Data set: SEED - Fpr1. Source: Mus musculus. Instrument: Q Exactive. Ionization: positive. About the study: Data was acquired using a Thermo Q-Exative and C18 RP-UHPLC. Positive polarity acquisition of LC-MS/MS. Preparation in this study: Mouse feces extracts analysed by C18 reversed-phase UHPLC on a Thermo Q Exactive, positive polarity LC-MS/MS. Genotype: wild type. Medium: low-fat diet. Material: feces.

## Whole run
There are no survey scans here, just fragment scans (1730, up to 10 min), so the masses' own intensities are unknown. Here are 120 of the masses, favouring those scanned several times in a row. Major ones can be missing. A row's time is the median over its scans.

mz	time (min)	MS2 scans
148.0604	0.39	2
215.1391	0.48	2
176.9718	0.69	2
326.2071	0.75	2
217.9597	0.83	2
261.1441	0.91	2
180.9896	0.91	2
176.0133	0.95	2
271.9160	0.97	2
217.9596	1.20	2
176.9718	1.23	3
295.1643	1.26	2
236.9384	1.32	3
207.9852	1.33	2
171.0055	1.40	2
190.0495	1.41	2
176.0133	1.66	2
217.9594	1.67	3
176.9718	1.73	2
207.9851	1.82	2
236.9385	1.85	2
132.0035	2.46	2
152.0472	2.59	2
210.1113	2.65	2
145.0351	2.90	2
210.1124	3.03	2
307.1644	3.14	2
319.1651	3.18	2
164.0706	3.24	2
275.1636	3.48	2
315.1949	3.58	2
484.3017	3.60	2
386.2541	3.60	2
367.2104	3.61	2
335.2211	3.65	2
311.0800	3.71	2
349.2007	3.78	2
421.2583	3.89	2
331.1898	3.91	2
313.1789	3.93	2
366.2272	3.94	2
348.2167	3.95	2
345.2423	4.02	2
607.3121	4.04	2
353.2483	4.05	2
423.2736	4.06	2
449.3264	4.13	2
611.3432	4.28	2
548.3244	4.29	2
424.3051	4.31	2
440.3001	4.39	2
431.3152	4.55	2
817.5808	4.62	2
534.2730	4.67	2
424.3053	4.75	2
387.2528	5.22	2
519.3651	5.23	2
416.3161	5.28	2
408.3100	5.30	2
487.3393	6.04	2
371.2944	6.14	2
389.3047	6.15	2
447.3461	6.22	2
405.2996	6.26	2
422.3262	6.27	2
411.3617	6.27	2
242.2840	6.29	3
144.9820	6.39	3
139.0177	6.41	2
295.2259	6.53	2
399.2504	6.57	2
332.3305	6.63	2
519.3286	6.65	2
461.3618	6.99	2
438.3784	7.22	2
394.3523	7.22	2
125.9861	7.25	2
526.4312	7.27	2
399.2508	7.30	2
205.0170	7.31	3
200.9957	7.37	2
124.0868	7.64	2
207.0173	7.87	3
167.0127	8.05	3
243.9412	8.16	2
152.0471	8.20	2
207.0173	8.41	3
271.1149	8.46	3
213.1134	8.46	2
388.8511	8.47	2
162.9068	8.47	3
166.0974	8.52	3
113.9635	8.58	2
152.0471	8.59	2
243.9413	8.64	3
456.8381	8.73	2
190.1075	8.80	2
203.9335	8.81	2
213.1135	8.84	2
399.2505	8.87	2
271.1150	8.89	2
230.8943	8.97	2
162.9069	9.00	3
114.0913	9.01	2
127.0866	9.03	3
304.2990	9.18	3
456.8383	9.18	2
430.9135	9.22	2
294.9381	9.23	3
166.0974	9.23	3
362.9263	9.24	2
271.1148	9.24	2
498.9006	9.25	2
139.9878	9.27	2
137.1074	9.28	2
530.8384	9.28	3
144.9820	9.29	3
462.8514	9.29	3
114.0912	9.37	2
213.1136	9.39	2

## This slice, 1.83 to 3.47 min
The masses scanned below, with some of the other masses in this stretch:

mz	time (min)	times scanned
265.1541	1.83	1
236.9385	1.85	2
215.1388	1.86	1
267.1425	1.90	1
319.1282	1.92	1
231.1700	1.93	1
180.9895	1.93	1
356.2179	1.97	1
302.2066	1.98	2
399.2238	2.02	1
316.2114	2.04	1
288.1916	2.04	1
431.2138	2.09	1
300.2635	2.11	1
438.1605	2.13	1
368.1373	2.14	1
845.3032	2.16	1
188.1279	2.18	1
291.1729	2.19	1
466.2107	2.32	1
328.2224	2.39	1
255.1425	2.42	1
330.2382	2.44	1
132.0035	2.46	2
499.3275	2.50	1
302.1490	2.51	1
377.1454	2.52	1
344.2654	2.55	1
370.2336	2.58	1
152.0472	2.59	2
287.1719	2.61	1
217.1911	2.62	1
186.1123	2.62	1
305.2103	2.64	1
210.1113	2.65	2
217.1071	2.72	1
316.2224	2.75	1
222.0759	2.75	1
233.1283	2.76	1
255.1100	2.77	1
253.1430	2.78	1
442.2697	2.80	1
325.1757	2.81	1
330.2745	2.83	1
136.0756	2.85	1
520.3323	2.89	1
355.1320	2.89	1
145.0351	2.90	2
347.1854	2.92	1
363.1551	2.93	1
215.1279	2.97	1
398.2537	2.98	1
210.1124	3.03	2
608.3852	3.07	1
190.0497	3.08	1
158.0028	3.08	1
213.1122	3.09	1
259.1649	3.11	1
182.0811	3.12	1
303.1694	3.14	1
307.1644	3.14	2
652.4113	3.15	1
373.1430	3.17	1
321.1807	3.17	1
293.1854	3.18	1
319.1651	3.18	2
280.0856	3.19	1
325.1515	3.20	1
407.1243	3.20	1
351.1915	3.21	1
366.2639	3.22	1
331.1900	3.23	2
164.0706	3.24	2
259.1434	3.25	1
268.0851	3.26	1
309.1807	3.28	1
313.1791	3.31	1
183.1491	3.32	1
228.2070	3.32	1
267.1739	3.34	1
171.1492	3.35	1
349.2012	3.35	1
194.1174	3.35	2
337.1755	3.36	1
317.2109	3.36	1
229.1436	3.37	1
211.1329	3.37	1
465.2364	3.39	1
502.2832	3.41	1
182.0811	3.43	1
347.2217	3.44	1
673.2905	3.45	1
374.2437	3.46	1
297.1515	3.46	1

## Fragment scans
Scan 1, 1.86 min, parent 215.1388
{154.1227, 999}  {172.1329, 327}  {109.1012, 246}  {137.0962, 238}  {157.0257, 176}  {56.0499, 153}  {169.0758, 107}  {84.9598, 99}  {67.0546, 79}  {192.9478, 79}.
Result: [M+H]+ of C10H18N2O3, probably Dethiobiotin, CC1NC(=O)NC1CCCCCC(=O)O. (p = 0.76).
Possible structures for C10H18N2O3 [M+H]+ (probability):
  Dethiobiotin, CC1NC(=O)NC1CCCCCC(=O)O, p=76%
  something else, p=24%
Fragment ions:
  172.1329 C9H18NO2+ (HNCO lost)
  154.1227 C9H16NO+ (CH3NO2 lost)
  137.0962 C9H13O+ (CH6N2O2 lost)
  109.1012 C8H13+ (C2H6N2O3 lost)
  67.0546 C5H7+ (C5H12N2O3 lost)
  56.0499 C3H6N+ (C7H13NO3 lost)

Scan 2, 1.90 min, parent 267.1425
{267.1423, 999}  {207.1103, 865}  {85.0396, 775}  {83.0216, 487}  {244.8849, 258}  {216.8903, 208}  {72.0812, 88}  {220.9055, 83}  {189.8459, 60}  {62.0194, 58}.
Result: Low-mass fragments fit 85.0396 C3H5N2O+, 72.0812 C4H10N+. Formula: undetermined. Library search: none.

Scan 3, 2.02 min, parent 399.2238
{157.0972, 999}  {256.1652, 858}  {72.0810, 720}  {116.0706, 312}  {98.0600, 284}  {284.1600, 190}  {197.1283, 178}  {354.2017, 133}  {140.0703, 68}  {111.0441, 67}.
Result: Likely formula C18H30N4O6 ([M+H]+, ion C18H31N4O6+). (p = 0.83).
Fragment ions:
  354.2017 C17H28N3O5+ (CH3NO lost)
  284.1600 C13H22N3O4+ (C5H9NO2 lost)
  256.1652 C12H22N3O3+ (C6H9NO3 lost)
  197.1283 C10H17N2O2+
  157.0972 C7H13N2O2+
  140.0703 C7H10NO2+
  116.0706 C5H10NO2+
  111.0441 C6H7O2+
  98.0600 C5H8NO+
  72.0810 C4H10N+

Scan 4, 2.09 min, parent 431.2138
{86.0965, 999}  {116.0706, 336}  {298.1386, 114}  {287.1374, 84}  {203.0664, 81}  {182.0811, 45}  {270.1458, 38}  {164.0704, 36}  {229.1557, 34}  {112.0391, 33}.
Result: Likely formula C18H30N4O8 ([M+H]+, ion C18H31N4O8+). (p = 0.94).
Possible structures for C18H30N4O8 [M+H]+ (probability):
  CC(C)CC(NC(=O)C(CC(=O)O)NC(=O)C(N)CO)C(=O)N1CCCC1C(=O)O (in silico), p=5%
  CC(C)CC(NC(=O)C(CO)NC(=O)C(N)CC(=O)O)C(=O)N1CCCC1C(=O)O (in silico), p=4%
  CCC(C)C(NC(=O)C(CO)NC(=O)C(N)CC(=O)O)C(=O)N1CCCC1C(=O)O (in silico), p=4%
  CCC(C)C(NC(=O)C(CC(=O)O)NC(=O)C(N)CO)C(=O)N1CCCC1C(=O)O (in silico), p=3%
  something else, p=84%
Fragment ions:
  298.1386 C13H20N3O5+ (C5H11NO3 lost)
  203.0664 C7H11N2O5+
  182.0811 C9H12NO3+
  116.0706 C5H10NO2+
  86.0965 C5H12N+

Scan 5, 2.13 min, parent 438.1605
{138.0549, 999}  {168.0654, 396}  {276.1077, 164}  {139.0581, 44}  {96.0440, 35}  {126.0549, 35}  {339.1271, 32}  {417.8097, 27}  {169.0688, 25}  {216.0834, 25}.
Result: The ion is C17H28NO12+. (p = 1.00). Likely class: Organooxygen compounds.
Fragment ions:
  276.1077 C11H18NO7+ (C6H10O5 lost)
  168.0654 C8H10NO3+
  138.0549 C7H8NO2+

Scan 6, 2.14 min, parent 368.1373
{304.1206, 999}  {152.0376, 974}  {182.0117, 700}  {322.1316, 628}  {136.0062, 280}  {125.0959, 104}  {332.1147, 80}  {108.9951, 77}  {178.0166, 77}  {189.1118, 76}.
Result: Likely formula C14H25NO8S ([M+H]+, ion C14H26NO8S+). (p = 0.96).
Possible structures for C14H25NO8S [M+H]+ (probability):
  O=C(O)CCCCCCCC(=O)CC(NCCS(=O)(=O)O)C(=O)O (in silico), p=16%
  something else, p=84%
Fragment ions:
  332.1147 C14H22NO6S+ (2 H2O lost)
  322.1316 C13H24NO6S+ (CH2O2 lost)
  304.1206 C13H22NO5S+ (CH2O2 + H2O lost)
  189.1118 C9H17O4+ (C5H9NO4S lost)
  182.0117 C4H8NO5S+ (C10H18O3 lost)
  178.0166 C5H8NO4S+ (C9H18O4 lost)
  152.0376 C4H10NO3S+
  136.0062 C3H6NO3S+
  125.0959 C8H13O+
  108.9951 C2H5O3S+

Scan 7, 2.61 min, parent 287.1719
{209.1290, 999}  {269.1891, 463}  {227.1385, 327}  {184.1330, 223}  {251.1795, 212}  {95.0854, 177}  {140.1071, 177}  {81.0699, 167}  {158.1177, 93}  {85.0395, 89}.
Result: Low-mass fragments fit 158.1177 C8H16NO2+, 140.1071 C8H14NO+, 95.0854 C7H11+, 85.0395 C3H5N2O+, 81.0699 C6H9+. Formula: undetermined. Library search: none.

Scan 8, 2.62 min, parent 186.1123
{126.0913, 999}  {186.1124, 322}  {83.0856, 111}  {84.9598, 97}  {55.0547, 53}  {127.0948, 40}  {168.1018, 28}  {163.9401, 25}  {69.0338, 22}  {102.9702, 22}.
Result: Likely formula C9H15NO3 ([M+H]+, ion C9H16NO3+). (p = 0.93).
Fragment ions:
  186.1124 precursor
  126.0913 C7H12NO+ (C2H4O2 lost)
  83.0856 C6H11+ (C3H5NO3 lost)
  55.0547 C4H7+ (C5H9NO3 lost)

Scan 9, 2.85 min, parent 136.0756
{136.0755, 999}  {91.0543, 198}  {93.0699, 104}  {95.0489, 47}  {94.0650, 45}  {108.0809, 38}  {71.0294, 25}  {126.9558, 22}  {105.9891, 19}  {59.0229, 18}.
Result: The ion is C8H10NO+. (p = 1.00).
Fragment ions:
  136.0755 precursor
  108.0809 C7H10N+ (CO lost)
  95.0489 C6H7O+ (C2H3N lost)
  94.0650 C6H8N+ (C2H2O lost)
  93.0699 C7H9+ (HNCO lost)
  91.0543 C7H7+ (CH3NO lost)

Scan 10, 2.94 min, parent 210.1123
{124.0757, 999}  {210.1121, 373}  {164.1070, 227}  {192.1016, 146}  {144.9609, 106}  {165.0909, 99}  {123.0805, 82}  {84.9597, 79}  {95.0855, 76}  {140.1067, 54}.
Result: Likely formula C11H15NO3 ([M+H]+, ion C11H16NO3+). (p = 0.76).
Fragment ions:
  210.1121 precursor
  192.1016 C11H14NO2+ (H2O lost)
  165.0909 C10H13O2+ (CH3NO lost)
  164.1070 C10H14NO+ (CH2O2 lost)
  140.1067 C8H14NO+ (C3H2O2 lost)
  124.0757 C7H10NO+ (C4H6O2 lost)
  123.0805 C8H11O+ (C3H5NO2 lost)
  95.0855 C7H11+ (C4H5NO3 lost)

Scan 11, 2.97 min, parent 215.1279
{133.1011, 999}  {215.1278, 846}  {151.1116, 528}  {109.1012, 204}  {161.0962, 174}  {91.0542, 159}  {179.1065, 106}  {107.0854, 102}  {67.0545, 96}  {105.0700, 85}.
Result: Likely formula C11H18O4 ([M+H]+, ion C11H19O4+). (p = 0.98).
Fragment ions:
  215.1278 precursor
  179.1065 C11H15O2+ (2 H2O lost)
  161.0962 C11H13O+ (3 H2O lost)
  151.1116 C10H15O+ (CH2O2 + H2O lost)
  133.1011 C10H13+
  109.1012 C8H13+ (C3H6O4 lost)
  107.0854 C8H11+ (C3H8O4 lost)
  105.0700 C8H9+
  91.0542 C7H7+
  67.0545 C5H7+ (C6H12O4 lost)

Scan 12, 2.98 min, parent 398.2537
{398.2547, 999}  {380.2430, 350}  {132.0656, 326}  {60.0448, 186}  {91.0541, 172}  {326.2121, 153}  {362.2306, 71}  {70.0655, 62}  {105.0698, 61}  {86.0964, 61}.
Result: Likely formula C21H35NO6 ([M+H]+, ion C21H36NO6+). (p = 0.75).
Possible structures for C21H35NO6 [M+H]+ (probability):
  OCC1NC(C(O)CCCCCCC(O)C(O)Cc2ccccc2)C(O)C1O (in silico), p=12%
  OCC1NC(C(O)CCCCCCCC(O)C(O)c2ccccc2)C(O)C1O (in silico), p=4%
  OCC1NC(C(O)C(O)CCCCCC(O)CCc2ccccc2)C(O)C1O (in silico), p=3%
  something else, p=81%
Fragment ions:
  398.2547 precursor
  380.2430 C21H34NO5+ (H2O lost)
  326.2121 C21H28NO2+
  132.0656 C5H10NO3+
  105.0698 C8H9+
  91.0541 C7H7+
  86.0964 C5H12N+
  70.0655 C4H8N+
  60.0448 C2H6NO+

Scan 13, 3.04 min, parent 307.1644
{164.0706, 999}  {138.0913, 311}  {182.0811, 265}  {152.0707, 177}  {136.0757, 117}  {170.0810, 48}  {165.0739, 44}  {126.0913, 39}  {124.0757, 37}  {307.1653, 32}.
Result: The ion is C16H23N2O4+. (p = 0.99).
Fragment ions:
  307.1653 precursor
  182.0811 C9H12NO3+ (C7H11NO lost)
  170.0810 C8H12NO3+ (C8H11NO lost)
  164.0706 C9H10NO2+ (C7H13NO2 lost)
  152.0707 C8H10NO2+ (C8H13NO2 lost)
  138.0913 C8H12NO+ (C8H11NO3 lost)
  136.0757 C8H10NO+ (C8H13NO3 lost)

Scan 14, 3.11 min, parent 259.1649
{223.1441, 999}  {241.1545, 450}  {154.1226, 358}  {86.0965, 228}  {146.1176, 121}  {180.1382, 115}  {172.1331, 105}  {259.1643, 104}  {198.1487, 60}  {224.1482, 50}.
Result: Likely formula C12H22N2O4 ([M+H]+, ion C12H23N2O4+). (p = 0.90). Likely class: Fatty Acyls.
Fragment ions:
  259.1643 precursor
  241.1545 C12H21N2O3+ (H2O lost)
  223.1441 C12H19N2O2+ (2 H2O lost)
  198.1487 C11H20NO2+ (CH3NO2 lost)
  180.1382 C11H18NO+ (CH5NO3 lost)
  172.1331 C9H18NO2+ (C3H5NO2 lost)
  154.1226 C9H16NO+ (C3H7NO3 lost)
  146.1176 C7H16NO2+ (C5H7NO2 lost)
  86.0965 C5H12N+ (C7H11NO4 lost)

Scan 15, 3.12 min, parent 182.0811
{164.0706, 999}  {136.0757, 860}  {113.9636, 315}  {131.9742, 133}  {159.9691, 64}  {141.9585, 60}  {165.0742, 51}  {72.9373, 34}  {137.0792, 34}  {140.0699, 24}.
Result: Likely formula C9H11NO3 ([M+H]+, ion C9H12NO3+). (p = 0.90).
Fragment ions:
  164.0706 C9H10NO2+ (H2O lost)
  136.0757 C8H10NO+ (CH2O2 lost)

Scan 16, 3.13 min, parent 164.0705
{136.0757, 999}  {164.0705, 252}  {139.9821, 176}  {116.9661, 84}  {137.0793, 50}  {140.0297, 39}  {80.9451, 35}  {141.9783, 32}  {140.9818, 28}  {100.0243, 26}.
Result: The ion is C9H10NO2+. This ion alone may not settle the call. (p = 0.97).
Fragment ions:
  164.0705 precursor
  136.0757 C8H10NO+ (CO lost)

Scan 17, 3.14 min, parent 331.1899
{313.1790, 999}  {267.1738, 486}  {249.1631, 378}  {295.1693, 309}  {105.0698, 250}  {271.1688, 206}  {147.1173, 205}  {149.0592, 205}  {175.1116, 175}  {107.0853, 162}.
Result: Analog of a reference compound (C=CC1(C)CC(O)C2(CCC3C(C)(C(=O)O)CCCC3(C)C2=O)C1); mass difference -4.0313, -H4. So [M+H]+ of C20H26O4. The link is tentative.
Fragment ions:
  313.1790 C20H25O3+ (H2O lost)
  295.1693 C20H23O2+ (2 H2O lost)
  267.1738 C19H23O+ (CH2O2 + H2O lost)
  249.1631 C19H21+
  147.1173 C11H15+ (C9H12O4 lost)
  107.0853 C8H11+
  105.0698 C8H9+

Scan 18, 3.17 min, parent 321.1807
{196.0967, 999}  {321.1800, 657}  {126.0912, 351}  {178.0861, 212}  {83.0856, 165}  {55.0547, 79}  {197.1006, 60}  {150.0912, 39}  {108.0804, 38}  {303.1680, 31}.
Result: Best ion formula, uncertain: C17H25N2O4+. (p = 0.81).
Fragment ions:
  321.1800 precursor
  196.0967 C10H14NO3+ (C7H11NO lost)
  178.0861 C10H12NO2+ (C7H13NO2 lost)
  126.0912 C7H12NO+ (C10H13NO3 lost)
  83.0856 C6H11+
  55.0547 C4H7+

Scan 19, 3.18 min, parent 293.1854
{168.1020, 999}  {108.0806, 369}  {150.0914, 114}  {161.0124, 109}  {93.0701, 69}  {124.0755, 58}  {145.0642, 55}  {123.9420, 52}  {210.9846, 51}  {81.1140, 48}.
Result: The ion is C16H25N2O3+. (p = 0.98).
Fragment ions:
  168.1020 C9H14NO2+ (C7H11NO lost)
  150.0914 C9H12NO+ (C7H13NO2 lost)
  145.0642 C10H9O+ (C6H16N2O2 lost)
  124.0755 C7H10NO+ (C9H15NO2 lost)
  108.0806 C7H10N+ (C9H15NO3 lost)
  93.0701 C7H9+

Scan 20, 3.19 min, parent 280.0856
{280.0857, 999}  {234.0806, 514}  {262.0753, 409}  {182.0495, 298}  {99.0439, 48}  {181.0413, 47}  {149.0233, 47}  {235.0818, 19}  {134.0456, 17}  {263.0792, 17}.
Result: Likely formula C11H13N5O2S ([M+H]+, ion C11H14N5O2S+). (p = 0.98). Likely class: Imidazopyrimidines.
Possible structures for C11H13N5O2S [M+H]+ (probability):
  CSc1nc(NCC=C(C)C(=O)O)c2[nH]cnc2n1 (in silico), p=22%
  something else, p=78%
Fragment ions:
  280.0857 precursor
  262.0753 C11H12N5OS+ (H2O lost)
  234.0806 C10H12N5S+ (CH2O2 lost)
  182.0495 C6H8N5S+ (C5H6O2 lost)
  99.0439 C5H7O2+ (C6H7N5S lost)

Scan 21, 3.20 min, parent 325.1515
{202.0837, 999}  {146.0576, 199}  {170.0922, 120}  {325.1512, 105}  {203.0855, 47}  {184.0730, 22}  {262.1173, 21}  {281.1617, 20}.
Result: The ion is C17H22N2NaO3+. This ion alone may not settle the call. (p = 0.94).
Fragment ions:
  325.1512 precursor
  202.0837 C10H13NNaO2+ (C7H9NO lost)
  146.0576 C7H9NNaO+ (C10H13NO2 lost)

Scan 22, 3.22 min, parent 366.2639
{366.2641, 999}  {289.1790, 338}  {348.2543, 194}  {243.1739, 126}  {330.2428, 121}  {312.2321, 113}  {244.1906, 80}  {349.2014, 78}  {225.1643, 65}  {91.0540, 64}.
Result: Likely formula C21H35NO4 ([M+H]+, ion C21H36NO4+). (p = 0.81).
Fragment ions:
  366.2641 precursor
  348.2543 C21H34NO3+ (H2O lost)
  330.2428 C21H32NO2+ (2 H2O lost)
  312.2321 C21H30NO+ (3 H2O lost)
  289.1790 C18H25O3+
  244.1906 C13H26NO3+ (C8H10O lost)
  91.0540 C7H7+

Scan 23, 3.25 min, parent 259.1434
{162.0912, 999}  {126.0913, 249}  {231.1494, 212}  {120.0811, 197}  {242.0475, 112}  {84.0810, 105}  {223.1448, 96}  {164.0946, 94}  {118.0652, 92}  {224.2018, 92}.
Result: Neutral losses: CO to 231.1494. Low-mass fragments fit 126.0913 C7H12NO+, 120.0811 C8H10N+, 118.0652 C8H8N+, 84.0810 C5H10N+. Commonly read as 120.0811 (phenylalanine immonium), though other structures fit. Formula candidates: C15H19N2O2+ 0.47. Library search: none.

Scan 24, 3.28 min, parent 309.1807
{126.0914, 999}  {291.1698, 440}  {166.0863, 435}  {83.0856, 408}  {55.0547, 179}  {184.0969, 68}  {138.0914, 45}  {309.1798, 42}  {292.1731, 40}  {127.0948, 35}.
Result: Best formula C16H24N2O4 as [M+H]+; not identified further.
Fragment ions:
  309.1798 precursor
  291.1698 C16H23N2O3+ (H2O lost)
  184.0969 C9H14NO3+ (C7H11NO lost)
  166.0863 C9H12NO2+ (C7H13NO2 lost)
  138.0914 C8H12NO+ (C8H13NO3 lost)
  126.0914 C7H12NO+ (C9H13NO3 lost)
  83.0856 C6H11+
  55.0547 C4H7+

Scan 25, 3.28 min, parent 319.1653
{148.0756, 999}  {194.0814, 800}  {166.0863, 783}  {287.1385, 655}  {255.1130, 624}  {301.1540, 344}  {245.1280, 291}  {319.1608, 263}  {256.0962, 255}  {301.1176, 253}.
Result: Likely formula C17H22N2O4 ([M+H]+, ion C17H23N2O4+). (p = 0.72).
Fragment ions:
  301.1540 C17H21N2O3+ (H2O lost)
  287.1385 C16H19N2O3+ (CH4O lost)
  256.0962 C15H14NO3+
  255.1130 C15H15N2O2+
  245.1280 C14H17N2O2+ (C3H6O2 lost)
  194.0814 C10H12NO3+ (C7H11NO lost)
  166.0863 C9H12NO2+ (C8H11NO2 lost)
  148.0756 C9H10NO+ (C8H13NO3 lost)

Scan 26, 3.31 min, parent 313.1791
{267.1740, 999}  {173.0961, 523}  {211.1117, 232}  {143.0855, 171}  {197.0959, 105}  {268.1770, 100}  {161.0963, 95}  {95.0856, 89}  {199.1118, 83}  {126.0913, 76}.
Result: Appears at about the same time as scan 17, and the two masses fit one molecule, C20H26O4, as [M+H]+ there and [M+H-H2O]+ here. So this ion is probably C20H25O3+.
Fragment ions:
  267.1740 C19H23O+ (CH2O2 lost)
  211.1117 C15H15O+ (C5H10O2 lost)
  199.1118 C14H15O+ (C6H10O2 lost)
  197.0959 C14H13O+ (C6H12O2 lost)
  173.0961 C12H13O+ (C8H12O2 lost)
  161.0963 C11H13O+ (C9H12O2 lost)
  143.0855 C11H11+ (C9H14O3 lost)
  95.0856 C7H11+

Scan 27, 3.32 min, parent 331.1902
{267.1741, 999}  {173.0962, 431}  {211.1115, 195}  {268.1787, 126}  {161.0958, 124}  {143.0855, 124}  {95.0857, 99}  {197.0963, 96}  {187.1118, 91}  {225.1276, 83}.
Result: Likely formula C20H26O4 ([M+H]+, ion C20H27O4+). (p = 0.72).
Fragment ions:
  267.1741 C19H23O+ (CH2O2 + H2O lost)
  225.1276 C16H17O+ (C4H10O3 lost)
  211.1115 C15H15O+ (C5H12O3 lost)
  197.0963 C14H13O+ (C6H14O3 lost)
  187.1118 C13H15O+ (C7H12O3 lost)
  173.0962 C12H13O+ (C8H14O3 lost)
  161.0958 C11H13O+ (C9H14O3 lost)
  143.0855 C11H11+ (C9H16O4 lost)
  95.0857 C7H11+

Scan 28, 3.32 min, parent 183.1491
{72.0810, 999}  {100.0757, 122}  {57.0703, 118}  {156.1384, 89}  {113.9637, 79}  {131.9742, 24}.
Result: The ion is C10H19N2O+. (p = 1.00).
Fragment ions:
  156.1384 C9H18NO+ (HCN lost)
  100.0757 C5H10NO+ (C5H9N lost)
  72.0810 C4H10N+ (C6H9NO lost)
  57.0703 C4H9+ (C6H10N2O lost)

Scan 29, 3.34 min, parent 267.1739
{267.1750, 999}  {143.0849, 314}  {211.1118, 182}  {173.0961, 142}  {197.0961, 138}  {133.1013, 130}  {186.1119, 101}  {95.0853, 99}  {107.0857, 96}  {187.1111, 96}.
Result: Neutral losses: C4H8 to 211.1118. Low-mass fragments fit 143.0849 C11H11+, 133.1013 C10H13+, 107.0857 C8H11+, 95.0853 C7H11+. Formula: undetermined. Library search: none.

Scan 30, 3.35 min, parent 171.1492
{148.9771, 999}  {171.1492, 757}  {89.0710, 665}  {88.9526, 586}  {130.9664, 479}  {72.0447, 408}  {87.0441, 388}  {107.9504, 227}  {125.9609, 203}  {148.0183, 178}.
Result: Likely formula C9H18N2O ([M+H]+, ion C9H19N2O+). Much of the strong signal is not assigned to this ion.

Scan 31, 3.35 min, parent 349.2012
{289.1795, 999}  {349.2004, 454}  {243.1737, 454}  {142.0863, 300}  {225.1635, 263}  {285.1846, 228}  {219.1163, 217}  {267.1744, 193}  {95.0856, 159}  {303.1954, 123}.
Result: Likely formula C20H28O5 ([M+H]+, ion C20H29O5+). (p = 0.86).
Possible structures for C20H28O5 [M+H]+ (probability):
  CC(=O)OC1CCC2(C)C(C1)CC1OC3OC(=O)C4(C)CCC2C1C34, p=5%
  Gibberellin A53, C=C1CC23CC1(O)CCC2C1(C)CCCC(C)(C(=O)O)C1C3C(=O)O, p=5%
  something else, p=90%
Fragment ions:
  349.2004 precursor
  303.1954 C19H27O3+ (CH2O2 lost)
  289.1795 C18H25O3+ (C2H4O2 lost)
  285.1846 C19H25O2+ (CH2O2 + H2O lost)
  267.1744 C19H23O+
  243.1737 C17H23O+ (C3H6O4 lost)
  225.1635 C17H21+ (C3H8O5 lost)
  219.1163 C17H15+
  95.0856 C7H11+

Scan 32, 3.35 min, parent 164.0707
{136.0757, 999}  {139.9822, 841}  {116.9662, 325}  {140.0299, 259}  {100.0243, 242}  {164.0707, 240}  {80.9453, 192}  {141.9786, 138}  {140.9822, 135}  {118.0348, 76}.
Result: The ion is C9H10NO2+. This ion alone may not settle the call. Much of the strong signal is not assigned to this ion.

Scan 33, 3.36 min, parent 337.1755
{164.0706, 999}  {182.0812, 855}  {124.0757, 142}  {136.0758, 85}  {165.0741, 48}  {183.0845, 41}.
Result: Likely formula C17H24N2O5 ([M+H]+, ion C17H25N2O5+). A better scan would help confirm this. (p = 0.74).
Fragment ions:
  182.0812 C9H12NO3+ (C8H13NO2 lost)
  164.0706 C9H10NO2+ (C8H15NO3 lost)
  136.0758 C8H10NO+
  124.0757 C7H10NO+

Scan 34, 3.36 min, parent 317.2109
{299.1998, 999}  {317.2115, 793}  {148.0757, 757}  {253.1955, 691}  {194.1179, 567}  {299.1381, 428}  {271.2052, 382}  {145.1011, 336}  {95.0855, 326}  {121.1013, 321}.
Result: The ion is C20H29O3+. (p = 0.99).
Fragment ions:
  317.2115 precursor
  299.1998 C20H27O2+ (H2O lost)
  271.2052 C19H27O+ (CH2O2 lost)
  253.1955 C19H25+ (CH2O2 + H2O lost)
  145.1011 C11H13+ (C9H16O3 lost)
  121.1013 C9H13+ (C11H16O3 lost)
  95.0855 C7H11+

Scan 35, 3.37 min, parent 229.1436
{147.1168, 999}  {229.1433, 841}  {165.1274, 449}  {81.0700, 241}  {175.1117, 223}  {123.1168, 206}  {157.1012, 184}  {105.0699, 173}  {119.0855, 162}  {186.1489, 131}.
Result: Likely the lipid FA 12:2;O2 (C12H20O4, [M+H]+). (p = 0.77).
Fragment ions:
  229.1433 precursor
  175.1117 C12H15O+ (3 H2O lost)
  165.1274 C11H17O+ (CH2O2 + H2O lost)
  157.1012 C12H13+
  147.1168 C11H15+
  123.1168 C9H15+ (C3H6O4 lost)
  119.0855 C9H11+
  105.0699 C8H9+
  81.0700 C6H9+ (C6H12O4 lost)

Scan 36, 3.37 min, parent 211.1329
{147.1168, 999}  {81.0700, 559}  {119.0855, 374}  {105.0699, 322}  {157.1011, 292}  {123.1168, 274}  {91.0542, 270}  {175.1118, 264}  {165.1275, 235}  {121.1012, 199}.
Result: Comes out with scan 35, and together they fit one molecule, C12H20O4, as [M+H]+ there and [M+H-H2O]+ here. Tentatively the lipid FA 12:2;O2 (C12H20O4, [M+H-H2O]+). (p = 0.51).
Fragment ions:
  175.1118 C12H15O+ (2 H2O lost)
  165.1275 C11H17O+ (CH2O2 lost)
  157.1011 C12H13+ (3 H2O lost)
  147.1168 C11H15+ (CH2O2 + H2O lost)
  123.1168 C9H15+ (C3H4O3 lost)
  121.1012 C9H13+ (C3H6O3 lost)
  119.0855 C9H11+ (C3H8O3 lost)
  105.0699 C8H9+ (C4H10O3 lost)
  91.0542 C7H7+ (C5H12O3 lost)
  81.0700 C6H9+ (C6H10O3 lost)

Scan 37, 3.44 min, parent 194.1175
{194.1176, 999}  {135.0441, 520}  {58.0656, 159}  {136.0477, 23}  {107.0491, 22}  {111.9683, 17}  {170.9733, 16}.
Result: Tentatively (4-carboxyphenyl)methyl-trimethylazanium, C[N+](C)(C)Cc1ccc(C(=O)O)cc1 (C11H16NO2, [M]+). (p = 0.58).
Possible structures for C11H16NO2 [M]+ (probability):
  (4-carboxyphenyl)methyl-trimethylazanium, C[N+](C)(C)Cc1ccc(C(=O)O)cc1, p=58%
  (3-carboxyphenyl)methyl-trimethylazanium, C[N+](C)(C)Cc1cccc(C(=O)O)c1, p=6%
  something else, p=36%
Fragment ions:
  194.1176 precursor
  135.0441 C8H7O2+ (C3H9N lost)
  107.0491 C7H7O+ (C4H9NO lost)
  58.0656 C3H8N+ (C8H8O2 lost)

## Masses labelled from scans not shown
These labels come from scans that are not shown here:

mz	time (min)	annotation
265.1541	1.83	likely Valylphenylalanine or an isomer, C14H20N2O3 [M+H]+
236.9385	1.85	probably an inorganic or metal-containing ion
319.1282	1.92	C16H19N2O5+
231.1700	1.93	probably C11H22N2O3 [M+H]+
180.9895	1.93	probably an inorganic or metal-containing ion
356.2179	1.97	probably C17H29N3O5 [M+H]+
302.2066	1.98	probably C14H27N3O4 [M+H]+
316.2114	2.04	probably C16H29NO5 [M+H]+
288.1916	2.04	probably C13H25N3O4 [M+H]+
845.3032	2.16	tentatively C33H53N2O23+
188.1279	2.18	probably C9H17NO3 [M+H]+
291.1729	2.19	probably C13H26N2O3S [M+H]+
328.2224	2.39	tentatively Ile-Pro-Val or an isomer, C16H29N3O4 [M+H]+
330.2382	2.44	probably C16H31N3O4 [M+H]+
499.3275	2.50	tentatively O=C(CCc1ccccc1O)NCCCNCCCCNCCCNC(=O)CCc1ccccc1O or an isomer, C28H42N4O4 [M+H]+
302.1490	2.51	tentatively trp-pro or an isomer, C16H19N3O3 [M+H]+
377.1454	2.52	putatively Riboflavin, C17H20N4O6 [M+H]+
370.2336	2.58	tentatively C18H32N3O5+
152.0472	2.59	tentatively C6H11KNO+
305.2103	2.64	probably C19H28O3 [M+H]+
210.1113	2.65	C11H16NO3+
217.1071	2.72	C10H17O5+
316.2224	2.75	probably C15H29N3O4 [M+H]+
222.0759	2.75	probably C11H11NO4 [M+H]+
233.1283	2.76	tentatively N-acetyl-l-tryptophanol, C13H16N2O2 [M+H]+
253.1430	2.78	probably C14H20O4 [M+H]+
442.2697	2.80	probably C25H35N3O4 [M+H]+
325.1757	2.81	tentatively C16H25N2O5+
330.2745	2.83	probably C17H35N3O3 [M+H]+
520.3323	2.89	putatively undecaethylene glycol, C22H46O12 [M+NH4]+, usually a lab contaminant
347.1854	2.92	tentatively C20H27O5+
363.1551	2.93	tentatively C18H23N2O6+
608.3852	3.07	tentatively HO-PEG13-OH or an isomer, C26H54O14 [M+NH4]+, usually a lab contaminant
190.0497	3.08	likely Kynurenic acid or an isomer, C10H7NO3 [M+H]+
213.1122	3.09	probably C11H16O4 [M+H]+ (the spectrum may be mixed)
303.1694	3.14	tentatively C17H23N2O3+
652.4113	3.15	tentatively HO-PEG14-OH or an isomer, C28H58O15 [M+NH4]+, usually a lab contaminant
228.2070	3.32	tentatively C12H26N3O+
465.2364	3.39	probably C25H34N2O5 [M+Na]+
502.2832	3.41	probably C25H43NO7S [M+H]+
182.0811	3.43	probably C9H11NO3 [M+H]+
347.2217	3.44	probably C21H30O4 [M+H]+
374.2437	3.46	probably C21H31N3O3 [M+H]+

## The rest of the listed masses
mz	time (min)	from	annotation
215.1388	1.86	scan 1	likely Dethiobiotin, C10H18N2O3 [M+H]+
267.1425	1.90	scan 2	unlabelled
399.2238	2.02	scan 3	probably C18H30N4O6 [M+H]+
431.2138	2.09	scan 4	probably C18H30N4O8 [M+H]+
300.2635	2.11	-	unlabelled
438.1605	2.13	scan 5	C17H28NO12+
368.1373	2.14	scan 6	probably C14H25NO8S [M+H]+
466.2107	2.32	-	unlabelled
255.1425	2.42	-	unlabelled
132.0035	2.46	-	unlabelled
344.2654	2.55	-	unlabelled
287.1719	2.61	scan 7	unlabelled
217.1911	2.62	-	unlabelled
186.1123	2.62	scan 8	probably C9H15NO3 [M+H]+
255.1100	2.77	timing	probably [M+Na]+ of the molecule that gives 233.1283 (tentatively N-acetyl-l-tryptophanol)
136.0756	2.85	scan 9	C8H10NO+
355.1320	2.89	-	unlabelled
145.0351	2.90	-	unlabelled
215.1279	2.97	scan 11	probably C11H18O4 [M+H]+
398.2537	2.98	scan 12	probably C21H35NO6 [M+H]+
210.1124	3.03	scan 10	probably C11H15NO3 [M+H]+
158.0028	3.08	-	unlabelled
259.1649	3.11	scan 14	probably C12H22N2O4 [M+H]+
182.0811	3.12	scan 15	probably C9H11NO3 [M+H]+
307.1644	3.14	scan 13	C16H23N2O4+
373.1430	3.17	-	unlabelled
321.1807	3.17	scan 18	tentatively C17H25N2O4+
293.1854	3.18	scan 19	C16H25N2O3+
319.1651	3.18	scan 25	probably C17H22N2O4 [M+H]+
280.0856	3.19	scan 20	probably C11H13N5O2S [M+H]+
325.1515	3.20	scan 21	probably C17H22N2NaO3+
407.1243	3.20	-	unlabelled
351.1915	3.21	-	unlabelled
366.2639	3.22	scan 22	probably C21H35NO4 [M+H]+
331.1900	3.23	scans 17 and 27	probably C20H26O4 [M+H]+
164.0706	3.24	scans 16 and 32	probably C9H10NO2+
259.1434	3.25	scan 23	unlabelled
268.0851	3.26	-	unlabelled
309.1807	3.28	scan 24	probably C16H24N2O4 [M+H]+
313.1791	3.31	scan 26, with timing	probably [M+H-H2O]+ of the molecule that gives 331.1900 (C20H26O4)
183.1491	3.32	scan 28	C10H19N2O+
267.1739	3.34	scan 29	unlabelled
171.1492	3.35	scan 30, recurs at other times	probably C9H18N2O [M+H]+ (the spectrum may be mixed) (perhaps background, or a peak's tail)
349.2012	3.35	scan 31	probably C20H28O5 [M+H]+
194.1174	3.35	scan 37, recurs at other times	tentatively (4-carboxyphenyl)methyl-trimethylazanium, C11H16NO2 [M]+, usually a lab contaminant (perhaps background, or a peak's tail)
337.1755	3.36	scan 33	probably C17H24N2O5 [M+H]+
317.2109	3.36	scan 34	C20H29O3+
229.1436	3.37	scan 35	likely FA 12:2;O2, C12H20O4 [M+H]+
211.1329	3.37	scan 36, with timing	probably [M+H-H2O]+ of the molecule that gives 229.1436 (likely FA 12:2;O2)
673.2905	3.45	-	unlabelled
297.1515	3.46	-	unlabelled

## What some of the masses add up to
- At 2.76 min, 2 masses probably come from one molecule, tentatively N-acetyl-l-tryptophanol (C13H16N2O2): 233.1283 [M+H]+ and 255.1100 [M+Na]+.
- At 3.23 min, 2 masses probably come from one molecule, C20H26O4: 331.1900 [M+H]+ and 313.1791 [M+H-H2O]+.
- At 3.37 min, 2 masses probably come from one molecule, likely FA 12:2;O2 (C12H20O4): 229.1436 [M+H]+ and 211.1329 [M+H-H2O]+.